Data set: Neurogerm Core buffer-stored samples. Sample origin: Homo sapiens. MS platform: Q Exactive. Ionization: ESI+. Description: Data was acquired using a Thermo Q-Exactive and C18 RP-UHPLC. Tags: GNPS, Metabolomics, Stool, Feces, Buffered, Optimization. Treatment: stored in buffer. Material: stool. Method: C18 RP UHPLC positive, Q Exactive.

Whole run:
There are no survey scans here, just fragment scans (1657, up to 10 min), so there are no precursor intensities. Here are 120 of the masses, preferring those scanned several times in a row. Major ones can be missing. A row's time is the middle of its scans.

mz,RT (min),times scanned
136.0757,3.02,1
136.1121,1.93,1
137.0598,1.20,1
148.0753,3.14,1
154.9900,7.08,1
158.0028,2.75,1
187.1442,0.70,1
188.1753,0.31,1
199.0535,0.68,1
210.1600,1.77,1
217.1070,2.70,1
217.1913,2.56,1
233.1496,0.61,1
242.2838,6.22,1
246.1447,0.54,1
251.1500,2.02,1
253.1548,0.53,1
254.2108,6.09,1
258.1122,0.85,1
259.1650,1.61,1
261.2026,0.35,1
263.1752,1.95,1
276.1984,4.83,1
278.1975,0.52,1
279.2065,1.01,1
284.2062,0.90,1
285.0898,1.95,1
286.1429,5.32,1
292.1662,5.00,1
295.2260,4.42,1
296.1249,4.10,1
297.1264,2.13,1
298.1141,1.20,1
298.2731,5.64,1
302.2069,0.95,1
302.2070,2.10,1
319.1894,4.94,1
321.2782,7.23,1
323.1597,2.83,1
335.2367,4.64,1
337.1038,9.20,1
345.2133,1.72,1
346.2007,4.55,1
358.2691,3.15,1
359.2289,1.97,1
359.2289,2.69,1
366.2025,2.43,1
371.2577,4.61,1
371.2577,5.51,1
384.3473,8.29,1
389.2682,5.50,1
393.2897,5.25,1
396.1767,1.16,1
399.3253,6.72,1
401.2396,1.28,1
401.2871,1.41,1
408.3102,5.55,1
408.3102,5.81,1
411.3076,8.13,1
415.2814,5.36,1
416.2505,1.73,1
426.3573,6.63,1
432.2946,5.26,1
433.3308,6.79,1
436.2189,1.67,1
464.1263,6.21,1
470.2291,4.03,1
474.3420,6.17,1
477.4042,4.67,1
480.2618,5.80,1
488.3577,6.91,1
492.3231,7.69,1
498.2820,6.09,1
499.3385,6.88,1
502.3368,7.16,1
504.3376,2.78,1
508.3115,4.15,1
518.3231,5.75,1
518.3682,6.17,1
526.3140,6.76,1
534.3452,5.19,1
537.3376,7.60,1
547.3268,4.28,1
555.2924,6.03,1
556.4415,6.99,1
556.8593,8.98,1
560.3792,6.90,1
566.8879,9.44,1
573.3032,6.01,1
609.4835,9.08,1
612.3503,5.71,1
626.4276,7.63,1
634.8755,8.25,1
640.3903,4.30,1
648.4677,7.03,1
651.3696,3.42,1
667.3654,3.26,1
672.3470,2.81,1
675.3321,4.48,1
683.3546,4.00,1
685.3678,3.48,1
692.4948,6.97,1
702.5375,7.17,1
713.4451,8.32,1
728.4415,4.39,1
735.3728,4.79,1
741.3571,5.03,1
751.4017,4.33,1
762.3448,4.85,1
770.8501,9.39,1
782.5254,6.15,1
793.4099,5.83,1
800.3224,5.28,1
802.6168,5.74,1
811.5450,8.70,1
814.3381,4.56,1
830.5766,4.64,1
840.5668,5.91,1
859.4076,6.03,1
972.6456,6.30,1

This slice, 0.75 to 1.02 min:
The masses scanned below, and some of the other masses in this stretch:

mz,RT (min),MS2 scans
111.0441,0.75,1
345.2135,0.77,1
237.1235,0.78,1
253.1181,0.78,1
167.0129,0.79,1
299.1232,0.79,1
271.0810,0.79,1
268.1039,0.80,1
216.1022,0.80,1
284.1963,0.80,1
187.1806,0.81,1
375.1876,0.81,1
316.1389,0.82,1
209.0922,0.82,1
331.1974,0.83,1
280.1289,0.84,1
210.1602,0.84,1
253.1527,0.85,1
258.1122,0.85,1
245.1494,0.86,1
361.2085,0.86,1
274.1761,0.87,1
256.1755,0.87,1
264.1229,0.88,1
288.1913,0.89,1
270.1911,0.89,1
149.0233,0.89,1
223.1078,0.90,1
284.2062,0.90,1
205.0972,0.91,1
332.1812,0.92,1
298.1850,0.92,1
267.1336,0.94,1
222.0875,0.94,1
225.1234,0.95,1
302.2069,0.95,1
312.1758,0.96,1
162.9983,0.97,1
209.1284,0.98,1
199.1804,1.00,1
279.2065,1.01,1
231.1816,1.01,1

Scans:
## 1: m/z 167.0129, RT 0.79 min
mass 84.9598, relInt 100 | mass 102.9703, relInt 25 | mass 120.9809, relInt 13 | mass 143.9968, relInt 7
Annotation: Reads as inorganic or metal-containing ion.

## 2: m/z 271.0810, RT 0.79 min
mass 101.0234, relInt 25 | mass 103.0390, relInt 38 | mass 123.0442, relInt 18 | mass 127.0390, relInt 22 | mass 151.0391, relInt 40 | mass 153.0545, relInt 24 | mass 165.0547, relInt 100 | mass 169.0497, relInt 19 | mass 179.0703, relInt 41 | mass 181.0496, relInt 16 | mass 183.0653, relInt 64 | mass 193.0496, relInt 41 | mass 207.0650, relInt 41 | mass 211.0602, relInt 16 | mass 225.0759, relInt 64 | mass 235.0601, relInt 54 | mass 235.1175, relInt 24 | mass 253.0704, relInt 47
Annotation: Best formula C12H14O7 as [M+H]+; not identified further.
Peak formulas, by exact mass:
101.0234: C4H5O3+
103.0390: C4H7O3+
123.0442: C7H7O2+
127.0390: C6H7O3+
151.0391: C8H7O3+
153.0545: C8H9O3+
165.0547: C9H9O3+
169.0497: C8H9O4+
179.0703: C10H11O3+
181.0496: C9H9O4+
183.0653: C9H11O4+
193.0496: C10H9O4+
207.0650: C11H11O4+
211.0602: C10H11O5+
225.0759: C11H13O5+
235.0601: C12H11O5+
253.0704: C12H13O6+

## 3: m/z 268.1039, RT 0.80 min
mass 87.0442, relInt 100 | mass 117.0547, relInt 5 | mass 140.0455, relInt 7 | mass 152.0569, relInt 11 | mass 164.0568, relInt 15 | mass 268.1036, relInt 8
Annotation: C10H14N5O4+; most likely C10H13N5O4 as [M+H]+. No structure assigned.
Peak formulas, by exact mass:
87.0442: C4H7O2+
117.0547: C5H9O3+
140.0455: C5H6N3O2+
152.0569: C5H6N5O+
164.0568: C6H6N5O+
268.1036: C10H14N5O4+ precursor
Chance of each structure for C10H13N5O4 [M+H]+:
2-[(2-amino-6-oxo-1H-purin-9-yl)methoxy]ethyl acetate, CC(=O)OCCOCn1cnc2c(=O)[nH]c(N)nc21: 0.38
CC(=O)OCCOCNc1nc2nc[nH]c2c(=O)[nH]1: 0.05
C=C(CO)OCOCn1cnc2c(=O)[nH]c(N)nc21 (in silico): 0.05
N-[9-(2-hydroxyethoxymethyl)-6-oxo-5H-purin-2-yl]acetamide, CC(=O)NC1=NC(=O)C2N=CN(COCCO)C2=N1: 0.04
2-[(2-amino-6-oxo-1H-purin-7-yl)methoxy]ethyl acetate, CC(=O)OCCOCn1cnc2nc(N)[nH]c(=O)c21: 0.03
none of these: 0.45

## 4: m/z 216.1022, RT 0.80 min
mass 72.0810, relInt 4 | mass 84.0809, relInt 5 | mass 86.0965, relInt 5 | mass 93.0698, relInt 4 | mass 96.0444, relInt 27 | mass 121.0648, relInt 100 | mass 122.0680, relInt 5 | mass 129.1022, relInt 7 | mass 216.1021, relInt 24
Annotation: Ion formula C13H14NO2+; adduct and structure open.
Peak formulas, by exact mass:
84.0809: C5H10N+
93.0698: C7H9+
96.0444: C5H6NO+
121.0648: C8H9O+
216.1021: C13H14NO2+ precursor

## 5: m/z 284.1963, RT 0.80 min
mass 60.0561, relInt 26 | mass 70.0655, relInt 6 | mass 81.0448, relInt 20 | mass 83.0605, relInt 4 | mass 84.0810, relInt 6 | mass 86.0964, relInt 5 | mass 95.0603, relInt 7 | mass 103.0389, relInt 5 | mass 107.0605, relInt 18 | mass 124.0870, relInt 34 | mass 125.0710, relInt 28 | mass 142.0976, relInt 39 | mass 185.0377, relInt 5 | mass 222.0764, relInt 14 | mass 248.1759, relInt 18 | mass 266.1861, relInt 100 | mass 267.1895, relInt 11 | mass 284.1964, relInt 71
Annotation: C14H26N3O3+; most likely C14H25N3O3 as [M+H]+. No structure assigned.
Peak formulas, by exact mass:
70.0655: C4H8N+
81.0448: C4H5N2+
83.0605: C4H7N2+
84.0810: C5H10N+
86.0964: C5H12N+
95.0603: C5H7N2+
103.0389: C4H7O3+
107.0605: C6H7N2+
124.0870: C6H10N3+
125.0710: C6H9N2O+
142.0976: C6H12N3O+
248.1759: C14H22N3O+
266.1861: C14H24N3O2+
284.1964: C14H26N3O3+ precursor
Chance of each structure for C14H25N3O3 [M+H]+:
CCCCCC(O)CC(=O)NC(CO)Cc1cnc[nH]1 (in silico): 0.07
CCC(O)CCCCC(=O)NC(CO)Cc1cnc[nH]1 (in silico): 0.03
O=C(CCCCCCCO)NC(CO)Cc1cnc[nH]1 (in silico): 0.03
none of these: 0.87

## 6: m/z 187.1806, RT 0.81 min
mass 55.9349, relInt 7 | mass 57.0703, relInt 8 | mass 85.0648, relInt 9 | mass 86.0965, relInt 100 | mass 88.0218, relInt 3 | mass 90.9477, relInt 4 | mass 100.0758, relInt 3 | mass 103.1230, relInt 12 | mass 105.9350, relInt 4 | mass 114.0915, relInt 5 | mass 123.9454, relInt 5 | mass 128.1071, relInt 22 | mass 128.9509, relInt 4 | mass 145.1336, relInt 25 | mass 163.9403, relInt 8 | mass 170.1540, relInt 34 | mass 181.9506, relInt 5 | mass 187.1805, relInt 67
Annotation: C10H23N2O+; most likely C10H22N2O as [M+H]+. No structure assigned.
Peak formulas, by exact mass:
57.0703: C4H9+
85.0648: C5H9O+
86.0965: C5H12N+
103.1230: C5H15N2+
114.0915: C6H12NO+
128.1071: C7H14NO+
145.1336: C7H17N2O+
170.1540: C10H20NO+
187.1805: C10H23N2O+ precursor

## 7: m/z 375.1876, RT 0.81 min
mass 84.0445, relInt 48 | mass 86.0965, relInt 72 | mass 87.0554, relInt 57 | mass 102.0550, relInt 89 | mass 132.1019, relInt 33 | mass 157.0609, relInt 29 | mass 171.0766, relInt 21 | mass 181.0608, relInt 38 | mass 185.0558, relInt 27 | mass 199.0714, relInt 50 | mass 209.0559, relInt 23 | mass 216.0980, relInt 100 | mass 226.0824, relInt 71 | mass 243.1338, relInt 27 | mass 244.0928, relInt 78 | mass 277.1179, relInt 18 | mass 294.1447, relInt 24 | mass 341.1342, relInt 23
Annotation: [M+H]+ of C15H26N4O7; a weak lead is Asn-Glu-Ile, CCC(C)C(NC(=O)C(CCC(=O)O)NC(=O)C(N)CC(N)=O)C(=O)O or something close to it.
Peak formulas, by exact mass:
84.0445: C4H6NO+
86.0965: C5H12N+
87.0554: C3H7N2O+
102.0550: C4H8NO2+
132.1019: C6H14NO2+
157.0609: C6H9N2O3+
171.0766: C7H11N2O3+
181.0608: C8H9N2O3+
185.0558: C7H9N2O4+
199.0714: C8H11N2O4+
216.0980: C8H14N3O4+
226.0824: C9H12N3O4+
243.1338: C11H19N2O4+
244.0928: C9H14N3O5+
277.1179: C14H17N2O4+
294.1447: C14H20N3O4+
Chance of each structure for C15H26N4O7 [M+H]+:
Asn-Glu-Ile, CCC(C)C(NC(=O)C(CCC(=O)O)NC(=O)C(N)CC(N)=O)C(=O)O: 0.34
Asn-Glu-Leu, CC(C)CC(NC(=O)C(CCC(=O)O)NC(=O)C(N)CC(N)=O)C(=O)O: 0.03
none of these: 0.63

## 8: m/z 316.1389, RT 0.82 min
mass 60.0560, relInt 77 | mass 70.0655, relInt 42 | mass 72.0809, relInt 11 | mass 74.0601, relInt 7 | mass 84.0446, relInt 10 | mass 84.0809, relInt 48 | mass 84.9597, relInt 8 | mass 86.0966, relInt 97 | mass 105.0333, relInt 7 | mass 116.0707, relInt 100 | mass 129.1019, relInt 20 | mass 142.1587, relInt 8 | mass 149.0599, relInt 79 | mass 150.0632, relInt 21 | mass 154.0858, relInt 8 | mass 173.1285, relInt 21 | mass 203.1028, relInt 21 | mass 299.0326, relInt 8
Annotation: Fragments with one fitting formula: 173.1285 C8H17N2O2+, 142.1587 C9H20N+, 116.0707 C5H10NO2+, 86.0966 C5H12N+, 84.0809 C5H10N+, 84.0446 C4H6NO+, 74.0601 C3H8NO+, 72.0809 C4H10N+, 70.0655 C4H8N+. Commonly read as 86.0966 (leucine or isoleucine immonium), 84.0809 (lysine or pipecolate immonium), 70.0655 (proline immonium), though other structures fit.

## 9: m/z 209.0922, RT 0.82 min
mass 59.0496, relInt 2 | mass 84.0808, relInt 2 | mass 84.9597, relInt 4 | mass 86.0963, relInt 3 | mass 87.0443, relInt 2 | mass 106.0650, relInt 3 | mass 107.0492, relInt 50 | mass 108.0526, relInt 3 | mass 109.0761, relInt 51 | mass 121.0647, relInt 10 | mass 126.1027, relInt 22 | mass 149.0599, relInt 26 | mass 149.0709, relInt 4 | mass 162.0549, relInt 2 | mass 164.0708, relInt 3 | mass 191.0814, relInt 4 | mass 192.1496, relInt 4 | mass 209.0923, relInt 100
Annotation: C10H13N2O3+; most likely C10H12N2O3 as [M+H]+. No structure assigned.
Peak formulas, by exact mass:
106.0650: C7H8N+
107.0492: C7H7O+
109.0761: C6H9N2+
121.0647: C8H9O+
149.0599: C9H9O2+
149.0709: C8H9N2O+
164.0708: C9H10NO2+
191.0814: C10H11N2O2+
209.0923: C10H13N2O3+ precursor

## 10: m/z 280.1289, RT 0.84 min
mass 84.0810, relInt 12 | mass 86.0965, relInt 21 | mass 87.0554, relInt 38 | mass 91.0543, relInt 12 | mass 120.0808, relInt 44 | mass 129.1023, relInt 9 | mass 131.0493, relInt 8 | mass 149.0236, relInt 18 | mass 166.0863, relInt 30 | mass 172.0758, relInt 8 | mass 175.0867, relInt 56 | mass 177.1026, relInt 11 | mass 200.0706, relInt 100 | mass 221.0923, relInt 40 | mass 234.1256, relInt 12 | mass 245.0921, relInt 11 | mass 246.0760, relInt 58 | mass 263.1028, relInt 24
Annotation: C13H17N3O4, seen as [M+H]+. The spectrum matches asparaginyl-phenylalanine, C(N)(=O)CC(N)C(=O)NC(Cc1ccccc1)C(=O)O (MSI level 2).
Peak formulas, by exact mass:
84.0810: C5H10N+
86.0965: C5H12N+
87.0554: C3H7N2O+
91.0543: C7H7+ benzyl/tropylium
120.0808: C8H10N+ phenylalanine immonium
131.0493: C9H7O+
149.0236: C8H5O3+
166.0863: C9H12NO2+ from *NC(Cc1ccccc1)C(=O)O
172.0758: C11H10NO+
175.0867: C10H11N2O+
177.1026: C10H13N2O+
200.0706: C12H10NO2+
221.0923: C11H13N2O3+ from *C(N)C(=O)NC(Cc1ccccc1)C(=O)O
245.0921: C13H13N2O3+
263.1028: C13H15N2O4+

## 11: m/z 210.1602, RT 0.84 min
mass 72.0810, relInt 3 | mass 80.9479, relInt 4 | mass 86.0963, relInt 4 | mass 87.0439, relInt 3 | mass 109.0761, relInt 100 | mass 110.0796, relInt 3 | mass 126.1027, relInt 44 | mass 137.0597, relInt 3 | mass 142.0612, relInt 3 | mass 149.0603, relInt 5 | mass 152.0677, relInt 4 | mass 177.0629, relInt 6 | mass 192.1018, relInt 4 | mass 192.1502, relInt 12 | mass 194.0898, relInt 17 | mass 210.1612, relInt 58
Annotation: C11H20N3O+; most likely C11H19N3O as [M+H]+. No structure assigned. This scan alone may not settle the call.
Peak formulas, by exact mass:
109.0761: C6H9N2+
126.1027: C6H12N3+
192.1502: C11H18N3+
210.1612: C11H20N3O+ precursor

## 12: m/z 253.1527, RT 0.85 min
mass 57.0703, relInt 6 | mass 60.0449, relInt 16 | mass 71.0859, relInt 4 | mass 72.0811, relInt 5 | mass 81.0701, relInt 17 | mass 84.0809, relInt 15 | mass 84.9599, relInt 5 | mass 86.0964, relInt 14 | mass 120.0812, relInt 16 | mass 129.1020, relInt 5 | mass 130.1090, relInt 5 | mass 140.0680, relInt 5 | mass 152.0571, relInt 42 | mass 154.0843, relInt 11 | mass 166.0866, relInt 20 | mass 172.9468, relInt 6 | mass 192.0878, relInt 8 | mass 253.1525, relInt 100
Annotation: Tentative composition C11H22N2NaO3+. The call may need more than this one scan.
Peak formulas, by exact mass:
57.0703: C4H9+
60.0449: C2H6NO+
71.0859: C5H11+
72.0811: C4H10N+
81.0701: C6H9+
84.0809: C5H10N+
86.0964: C5H12N+
120.0812: C8H10N+
129.1020: C6H13N2O+
140.0680: C5H11NNaO2+
154.0843: C6H13NNaO2+
166.0866: C9H12NO2+
253.1525: C11H22N2NaO3+ precursor

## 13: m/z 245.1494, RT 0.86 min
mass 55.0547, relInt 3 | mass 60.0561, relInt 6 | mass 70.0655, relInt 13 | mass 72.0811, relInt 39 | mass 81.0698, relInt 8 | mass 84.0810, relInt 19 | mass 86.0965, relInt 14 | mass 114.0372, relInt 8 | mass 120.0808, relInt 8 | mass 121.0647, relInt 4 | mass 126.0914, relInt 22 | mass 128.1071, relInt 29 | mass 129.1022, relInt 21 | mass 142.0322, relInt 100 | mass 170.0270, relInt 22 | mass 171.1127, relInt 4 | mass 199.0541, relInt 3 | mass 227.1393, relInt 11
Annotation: C11H21N2O4+; most likely C11H20N2O4 as [M+H]+. No structure assigned.
Peak formulas, by exact mass:
70.0655: C4H8N+
72.0811: C4H10N+
81.0698: C6H9+
84.0810: C5H10N+
86.0965: C5H12N+
120.0808: C8H10N+
126.0914: C7H12NO+
128.1071: C7H14NO+
129.1022: C6H13N2O+
227.1393: C11H19N2O3+

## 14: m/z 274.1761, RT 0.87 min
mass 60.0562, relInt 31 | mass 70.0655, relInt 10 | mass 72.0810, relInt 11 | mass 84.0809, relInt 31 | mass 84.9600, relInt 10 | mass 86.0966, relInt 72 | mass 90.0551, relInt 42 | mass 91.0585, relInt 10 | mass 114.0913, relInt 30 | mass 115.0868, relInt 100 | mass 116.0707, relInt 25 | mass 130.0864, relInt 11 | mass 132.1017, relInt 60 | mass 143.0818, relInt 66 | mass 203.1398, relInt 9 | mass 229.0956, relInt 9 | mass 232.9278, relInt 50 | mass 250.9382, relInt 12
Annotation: C12H24N3O4+; most likely C12H23N3O4 as [M+H]+. No structure assigned. Likely class: Carboxylic acids and derivatives.
Peak formulas, by exact mass:
70.0655: C4H8N+
72.0810: C4H10N+
84.0809: C5H10N+
86.0966: C5H12N+
90.0551: C3H8NO2+
114.0913: C6H12NO+
115.0868: C5H11N2O+
116.0707: C5H10NO2+
130.0864: C6H12NO2+
132.1017: C6H14NO2+
143.0818: C6H11N2O2+
203.1398: C9H19N2O3+
Chance of each structure for C12H23N3O4 [M+H]+:
Ala-Ala-Leu, CC(C)CC(NC(=O)C(C)NC(=O)C(C)N)C(=O)O: 0.39
Ala-Ala-Ile, CCC(C)C(NC(=O)C(C)NC(=O)C(C)N)C(=O)O: 0.11
none of these: 0.50

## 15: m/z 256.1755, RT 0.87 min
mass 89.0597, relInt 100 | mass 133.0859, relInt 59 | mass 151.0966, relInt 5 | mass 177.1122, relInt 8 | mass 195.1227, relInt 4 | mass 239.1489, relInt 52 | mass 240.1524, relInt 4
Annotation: C10H22O6, seen as [M+NH4]+; assigned to pentaethylene glycol, OCCOCCOCCOCCOCCO.
Peak formulas, by exact mass:
89.0597: C4H9O2+ from *CCOCCO
133.0859: C6H13O3+ from *CCOCCOCCO
151.0966: C6H15O4+ from *OCCOCCOCCO
177.1122: C8H17O4+ from *CCOCCOCCOCCO
239.1489: C10H23O6+
Chance of each structure for C10H22O6 [M+NH4]+:
pentaethylene glycol, OCCOCCOCCOCCOCCO: 0.91
none of these: 0.09

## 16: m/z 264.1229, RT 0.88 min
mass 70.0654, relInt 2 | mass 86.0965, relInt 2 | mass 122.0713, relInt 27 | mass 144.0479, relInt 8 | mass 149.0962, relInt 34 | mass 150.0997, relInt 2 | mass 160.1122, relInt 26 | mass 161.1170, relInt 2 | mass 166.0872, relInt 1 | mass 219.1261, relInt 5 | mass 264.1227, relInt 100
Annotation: Tentative composition C14H18NO4+.
Peak formulas, by exact mass:
70.0654: C4H8N+
86.0965: C5H12N+
149.0962: C10H13O+
160.1122: C11H14N+
219.1261: C13H17NO2+•
264.1227: C14H18NO4+ precursor

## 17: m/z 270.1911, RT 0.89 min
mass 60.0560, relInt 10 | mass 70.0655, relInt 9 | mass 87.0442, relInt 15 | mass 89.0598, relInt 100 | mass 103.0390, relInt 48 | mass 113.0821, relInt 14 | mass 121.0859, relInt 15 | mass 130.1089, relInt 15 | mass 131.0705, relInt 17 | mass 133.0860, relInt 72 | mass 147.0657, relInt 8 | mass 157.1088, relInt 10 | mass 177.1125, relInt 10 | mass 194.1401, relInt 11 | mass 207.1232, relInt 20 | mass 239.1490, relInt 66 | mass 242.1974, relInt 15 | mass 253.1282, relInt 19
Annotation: Tentative composition C12H24N5O2+. This scan alone may not settle the call.

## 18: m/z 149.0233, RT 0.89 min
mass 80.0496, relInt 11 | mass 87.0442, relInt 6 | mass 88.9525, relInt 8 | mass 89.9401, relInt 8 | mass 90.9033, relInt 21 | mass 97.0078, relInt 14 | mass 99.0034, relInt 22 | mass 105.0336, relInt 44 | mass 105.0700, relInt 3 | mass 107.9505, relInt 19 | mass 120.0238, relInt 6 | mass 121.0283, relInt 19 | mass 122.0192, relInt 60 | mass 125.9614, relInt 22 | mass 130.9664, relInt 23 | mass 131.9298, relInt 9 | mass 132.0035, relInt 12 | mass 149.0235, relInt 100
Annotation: Ion formula C8H5O3+; adduct and structure open. Possibly formed in the source.

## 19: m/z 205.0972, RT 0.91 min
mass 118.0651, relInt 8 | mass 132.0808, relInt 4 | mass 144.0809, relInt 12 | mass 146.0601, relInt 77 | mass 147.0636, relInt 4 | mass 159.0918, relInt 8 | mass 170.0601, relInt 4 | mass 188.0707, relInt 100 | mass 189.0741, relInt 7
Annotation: [M+H]+ of Tryptophan (C11H12N2O2); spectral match. NC(Cc1c[nH]c2ccccc12)C(=O)O Ambiguous: O=C(O)CNCc1c[nH]c2ccccc12 fits too.
Peak formulas, by exact mass:
118.0651: C8H8N+
132.0808: C9H10N+
144.0809: C10H10N+
146.0601: C9H8NO+
159.0918: C10H11N2+
170.0601: C11H8NO+
188.0707: C11H10NO2+

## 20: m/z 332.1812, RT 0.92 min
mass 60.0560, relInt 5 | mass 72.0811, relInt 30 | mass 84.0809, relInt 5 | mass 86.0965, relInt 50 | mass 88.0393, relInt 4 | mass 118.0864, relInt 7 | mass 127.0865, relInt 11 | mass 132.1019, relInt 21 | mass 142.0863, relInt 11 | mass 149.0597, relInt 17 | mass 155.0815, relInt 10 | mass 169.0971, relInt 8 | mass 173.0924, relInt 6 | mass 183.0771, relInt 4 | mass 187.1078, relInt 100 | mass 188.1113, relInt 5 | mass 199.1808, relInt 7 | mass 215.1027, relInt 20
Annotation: [M+H]+ of C14H25N3O6; a weak lead is Asp-Val-Val, CC(C)C(NC(=O)C(NC(=O)C(N)CC(=O)O)C(C)C)C(=O)O or something close to it.
Peak formulas, by exact mass:
72.0811: C4H10N+
84.0809: C5H10N+
86.0965: C5H12N+
118.0864: C5H12NO2+
127.0865: C6H11N2O+
132.1019: C6H14NO2+
142.0863: C7H12NO2+
149.0597: C9H9O2+
155.0815: C7H11N2O2+
169.0971: C8H13N2O2+
173.0924: C7H13N2O3+
183.0771: C8H11N2O3+
187.1078: C8H15N2O3+
199.1808: C11H23N2O+
215.1027: C9H15N2O4+

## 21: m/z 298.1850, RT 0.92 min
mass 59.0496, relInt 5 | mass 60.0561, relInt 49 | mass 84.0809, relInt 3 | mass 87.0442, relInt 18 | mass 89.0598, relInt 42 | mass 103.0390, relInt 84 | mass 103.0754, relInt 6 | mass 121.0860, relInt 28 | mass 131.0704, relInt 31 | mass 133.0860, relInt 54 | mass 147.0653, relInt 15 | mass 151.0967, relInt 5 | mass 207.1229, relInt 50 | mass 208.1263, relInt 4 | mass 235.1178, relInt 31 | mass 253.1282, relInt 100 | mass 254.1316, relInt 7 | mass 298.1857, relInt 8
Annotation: C12H28NO7+; most likely C12H24O7 as [M+NH4]+. No structure assigned.
Peak formulas, by exact mass:
59.0496: C3H7O+
87.0442: C4H7O2+
89.0598: C4H9O2+
103.0390: C4H7O3+
103.0754: C5H11O2+
121.0860: C5H13O3+
131.0704: C6H11O3+
133.0860: C6H13O3+
147.0653: C6H11O4+
151.0967: C6H15O4+
207.1229: C9H19O5+
235.1178: C10H19O6+
253.1282: C10H21O7+
298.1857: C12H28NO7+ precursor
Chance of each structure for C12H24O7 [M+NH4]+:
CCOC(=O)COCCOCCOCCOCCO: 0.48
none of these: 0.52

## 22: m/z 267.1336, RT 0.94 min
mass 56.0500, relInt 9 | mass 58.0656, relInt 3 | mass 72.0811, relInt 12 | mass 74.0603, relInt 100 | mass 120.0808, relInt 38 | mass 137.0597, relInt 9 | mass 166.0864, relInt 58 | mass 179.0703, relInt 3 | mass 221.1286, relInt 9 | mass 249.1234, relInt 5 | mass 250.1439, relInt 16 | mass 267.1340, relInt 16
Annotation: Neutral formula C13H18N2O4 ([M+H]+); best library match H-Thr-Phe-OH, SMILES c1ccc(CC(NC(=O)C(N)C(C)O)C(=O)O)cc1. No standard was run, so an isomer is possible.
Peak formulas, by exact mass:
56.0500: C3H6N+
58.0656: C3H8N+
72.0811: C4H10N+
74.0603: C3H8NO+
120.0808: C8H10N+ phenylalanine immonium
137.0597: C8H9O2+
166.0864: C9H12NO2+ from *NC(Cc1ccccc1)C(=O)O
221.1286: C12H17N2O2+
249.1234: C13H17N2O3+
267.1340: C13H19N2O4+ precursor

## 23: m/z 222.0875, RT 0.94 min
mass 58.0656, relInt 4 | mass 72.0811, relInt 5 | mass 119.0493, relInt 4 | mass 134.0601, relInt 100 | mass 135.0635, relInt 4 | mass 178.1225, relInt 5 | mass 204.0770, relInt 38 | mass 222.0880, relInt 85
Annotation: Ion formula C10H12N3O3+; adduct and structure open.
Peak formulas, by exact mass:
58.0656: C3H8N+
134.0601: C8H8NO+
204.0770: C10H10N3O2+
222.0880: C10H12N3O3+ precursor

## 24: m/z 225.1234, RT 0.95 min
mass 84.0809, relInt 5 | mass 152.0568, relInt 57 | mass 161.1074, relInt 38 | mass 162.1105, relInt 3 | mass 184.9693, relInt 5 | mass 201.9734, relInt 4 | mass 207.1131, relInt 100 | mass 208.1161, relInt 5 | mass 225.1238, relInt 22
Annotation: C11H17N2O3+; most likely C11H16N2O3 as [M+H]+. No structure assigned.
Peak formulas, by exact mass:
84.0809: C5H10N+
161.1074: C10H13N2+
207.1131: C11H15N2O2+
225.1238: C11H17N2O3+ precursor

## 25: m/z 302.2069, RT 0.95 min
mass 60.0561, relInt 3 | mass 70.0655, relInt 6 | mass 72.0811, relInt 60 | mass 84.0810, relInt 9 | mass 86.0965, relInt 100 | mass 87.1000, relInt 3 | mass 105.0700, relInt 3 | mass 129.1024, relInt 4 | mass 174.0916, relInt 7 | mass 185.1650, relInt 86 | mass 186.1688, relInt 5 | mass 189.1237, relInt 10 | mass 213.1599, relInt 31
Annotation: [M+H]+ of C14H27N3O4; a weak lead is Ile-Val-Ala, CCC(C)C(N)C(=O)NC(C(=O)NC(C)C(=O)O)C(C)C or something close to it.
Peak formulas, by exact mass:
70.0655: C4H8N+
72.0811: C4H10N+
84.0810: C5H10N+
86.0965: C5H12N+
174.0916: C11H12NO+
185.1650: C10H21N2O+
189.1237: C8H17N2O3+
213.1599: C11H21N2O2+
Chance of each structure for C14H27N3O4 [M+H]+:
Ile-Val-Ala, CCC(C)C(N)C(=O)NC(C(=O)NC(C)C(=O)O)C(C)C: 0.24
Val-Ile-Ala, CCC(C)C(NC(=O)C(N)C(C)C)C(=O)NC(C)C(=O)O: 0.04
Leu-Val-Ala, CC(C)CC(N)C(=O)NC(C(=O)NC(C)C(=O)O)C(C)C: 0.03
none of these: 0.69

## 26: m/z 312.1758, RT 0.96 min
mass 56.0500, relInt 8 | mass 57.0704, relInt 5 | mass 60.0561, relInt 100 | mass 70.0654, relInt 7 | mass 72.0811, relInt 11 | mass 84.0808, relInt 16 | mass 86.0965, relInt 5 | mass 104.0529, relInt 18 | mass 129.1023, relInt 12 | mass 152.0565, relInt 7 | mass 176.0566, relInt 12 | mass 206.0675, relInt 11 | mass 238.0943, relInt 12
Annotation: Fragments with one fitting formula: 129.1023 C6H13N2O+, 86.0965 C5H12N+, 84.0808 C5H10N+, 72.0811 C4H10N+, 70.0654 C4H8N+, 56.0500 C3H6N+. Commonly read as 84.0808 (lysine or pipecolate immonium), though other structures fit.

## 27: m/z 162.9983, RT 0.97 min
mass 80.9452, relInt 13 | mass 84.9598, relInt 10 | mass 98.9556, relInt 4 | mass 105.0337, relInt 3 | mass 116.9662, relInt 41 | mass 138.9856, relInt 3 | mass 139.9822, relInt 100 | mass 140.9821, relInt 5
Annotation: Reads as inorganic or metal-containing ion.

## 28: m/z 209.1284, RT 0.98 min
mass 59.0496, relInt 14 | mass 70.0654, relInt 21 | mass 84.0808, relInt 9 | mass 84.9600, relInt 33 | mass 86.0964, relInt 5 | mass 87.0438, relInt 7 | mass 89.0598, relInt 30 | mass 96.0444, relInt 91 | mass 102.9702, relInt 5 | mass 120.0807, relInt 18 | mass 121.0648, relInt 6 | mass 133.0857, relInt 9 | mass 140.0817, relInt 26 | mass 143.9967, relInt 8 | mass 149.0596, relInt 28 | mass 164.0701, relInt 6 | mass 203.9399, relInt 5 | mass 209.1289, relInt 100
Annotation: Tentative composition C11H17N2O2+.
Peak formulas, by exact mass:
59.0496: C3H7O+
70.0654: C4H8N+
84.0808: C5H10N+
86.0964: C5H12N+
87.0438: C4H7O2+
96.0444: C5H6NO+
120.0807: C8H10N+
121.0648: C8H9O+
149.0596: C9H9O2+
164.0701: C9H10NO2+
209.1289: C11H17N2O2+ precursor

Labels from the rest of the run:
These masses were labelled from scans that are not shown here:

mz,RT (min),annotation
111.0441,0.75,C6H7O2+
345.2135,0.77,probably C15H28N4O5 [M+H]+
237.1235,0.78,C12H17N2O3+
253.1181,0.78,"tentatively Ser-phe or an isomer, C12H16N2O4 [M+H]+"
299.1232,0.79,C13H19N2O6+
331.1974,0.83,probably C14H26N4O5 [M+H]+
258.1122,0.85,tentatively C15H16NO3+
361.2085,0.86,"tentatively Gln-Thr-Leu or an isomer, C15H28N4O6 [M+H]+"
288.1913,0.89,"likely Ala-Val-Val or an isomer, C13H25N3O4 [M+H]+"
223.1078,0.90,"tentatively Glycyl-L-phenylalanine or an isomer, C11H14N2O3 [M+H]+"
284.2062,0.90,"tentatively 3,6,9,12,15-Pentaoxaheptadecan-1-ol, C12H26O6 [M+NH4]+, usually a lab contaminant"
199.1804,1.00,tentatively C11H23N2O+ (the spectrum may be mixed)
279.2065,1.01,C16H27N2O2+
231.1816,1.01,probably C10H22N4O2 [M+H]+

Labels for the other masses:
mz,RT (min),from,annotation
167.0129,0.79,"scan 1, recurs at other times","probably an inorganic or metal-containing ion (perhaps background, or a peak's tail)"
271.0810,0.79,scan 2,probably C12H14O7 [M+H]+
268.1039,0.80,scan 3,probably C10H13N5O4 [M+H]+
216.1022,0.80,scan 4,C13H14NO2+
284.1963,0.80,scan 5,probably C14H25N3O3 [M+H]+
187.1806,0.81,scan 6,probably C10H22N2O [M+H]+
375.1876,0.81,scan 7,"tentatively Asn-Glu-Ile or an isomer, C15H26N4O7 [M+H]+"
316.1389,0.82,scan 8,unknown
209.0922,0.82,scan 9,probably C10H12N2O3 [M+H]+
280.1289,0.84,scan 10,"putatively asparaginyl-phenylalanine, C13H17N3O4 [M+H]+"
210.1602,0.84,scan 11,probably C11H19N3O [M+H]+
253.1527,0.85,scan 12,tentatively C11H22N2NaO3+
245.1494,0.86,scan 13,probably C11H20N2O4 [M+H]+
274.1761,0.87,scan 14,probably C12H23N3O4 [M+H]+
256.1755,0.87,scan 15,"pentaethylene glycol, C10H22O6 [M+NH4]+, usually a lab contaminant"
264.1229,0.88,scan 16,tentatively C14H18NO4+
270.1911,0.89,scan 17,tentatively C12H24N5O2+
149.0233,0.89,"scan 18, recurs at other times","probably C8H5O3+ (perhaps background, or a peak's tail)"
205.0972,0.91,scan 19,"putatively Tryptophan or an isomer, C11H12N2O2 [M+H]+"
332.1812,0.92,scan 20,"tentatively Asp-Val-Val or an isomer, C14H25N3O6 [M+H]+"
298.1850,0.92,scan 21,probably C12H24O7 [M+NH4]+
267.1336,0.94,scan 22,"putatively H-Thr-Phe-OH, C13H18N2O4 [M+H]+"
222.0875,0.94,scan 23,C10H12N3O3+
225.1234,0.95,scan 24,probably C11H16N2O3 [M+H]+
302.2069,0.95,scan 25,"tentatively Ile-Val-Ala or an isomer, C14H27N3O4 [M+H]+"
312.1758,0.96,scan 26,unknown
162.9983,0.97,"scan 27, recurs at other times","probably an inorganic or metal-containing ion (perhaps background, or a peak's tail)"
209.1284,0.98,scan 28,tentatively C11H17N2O2+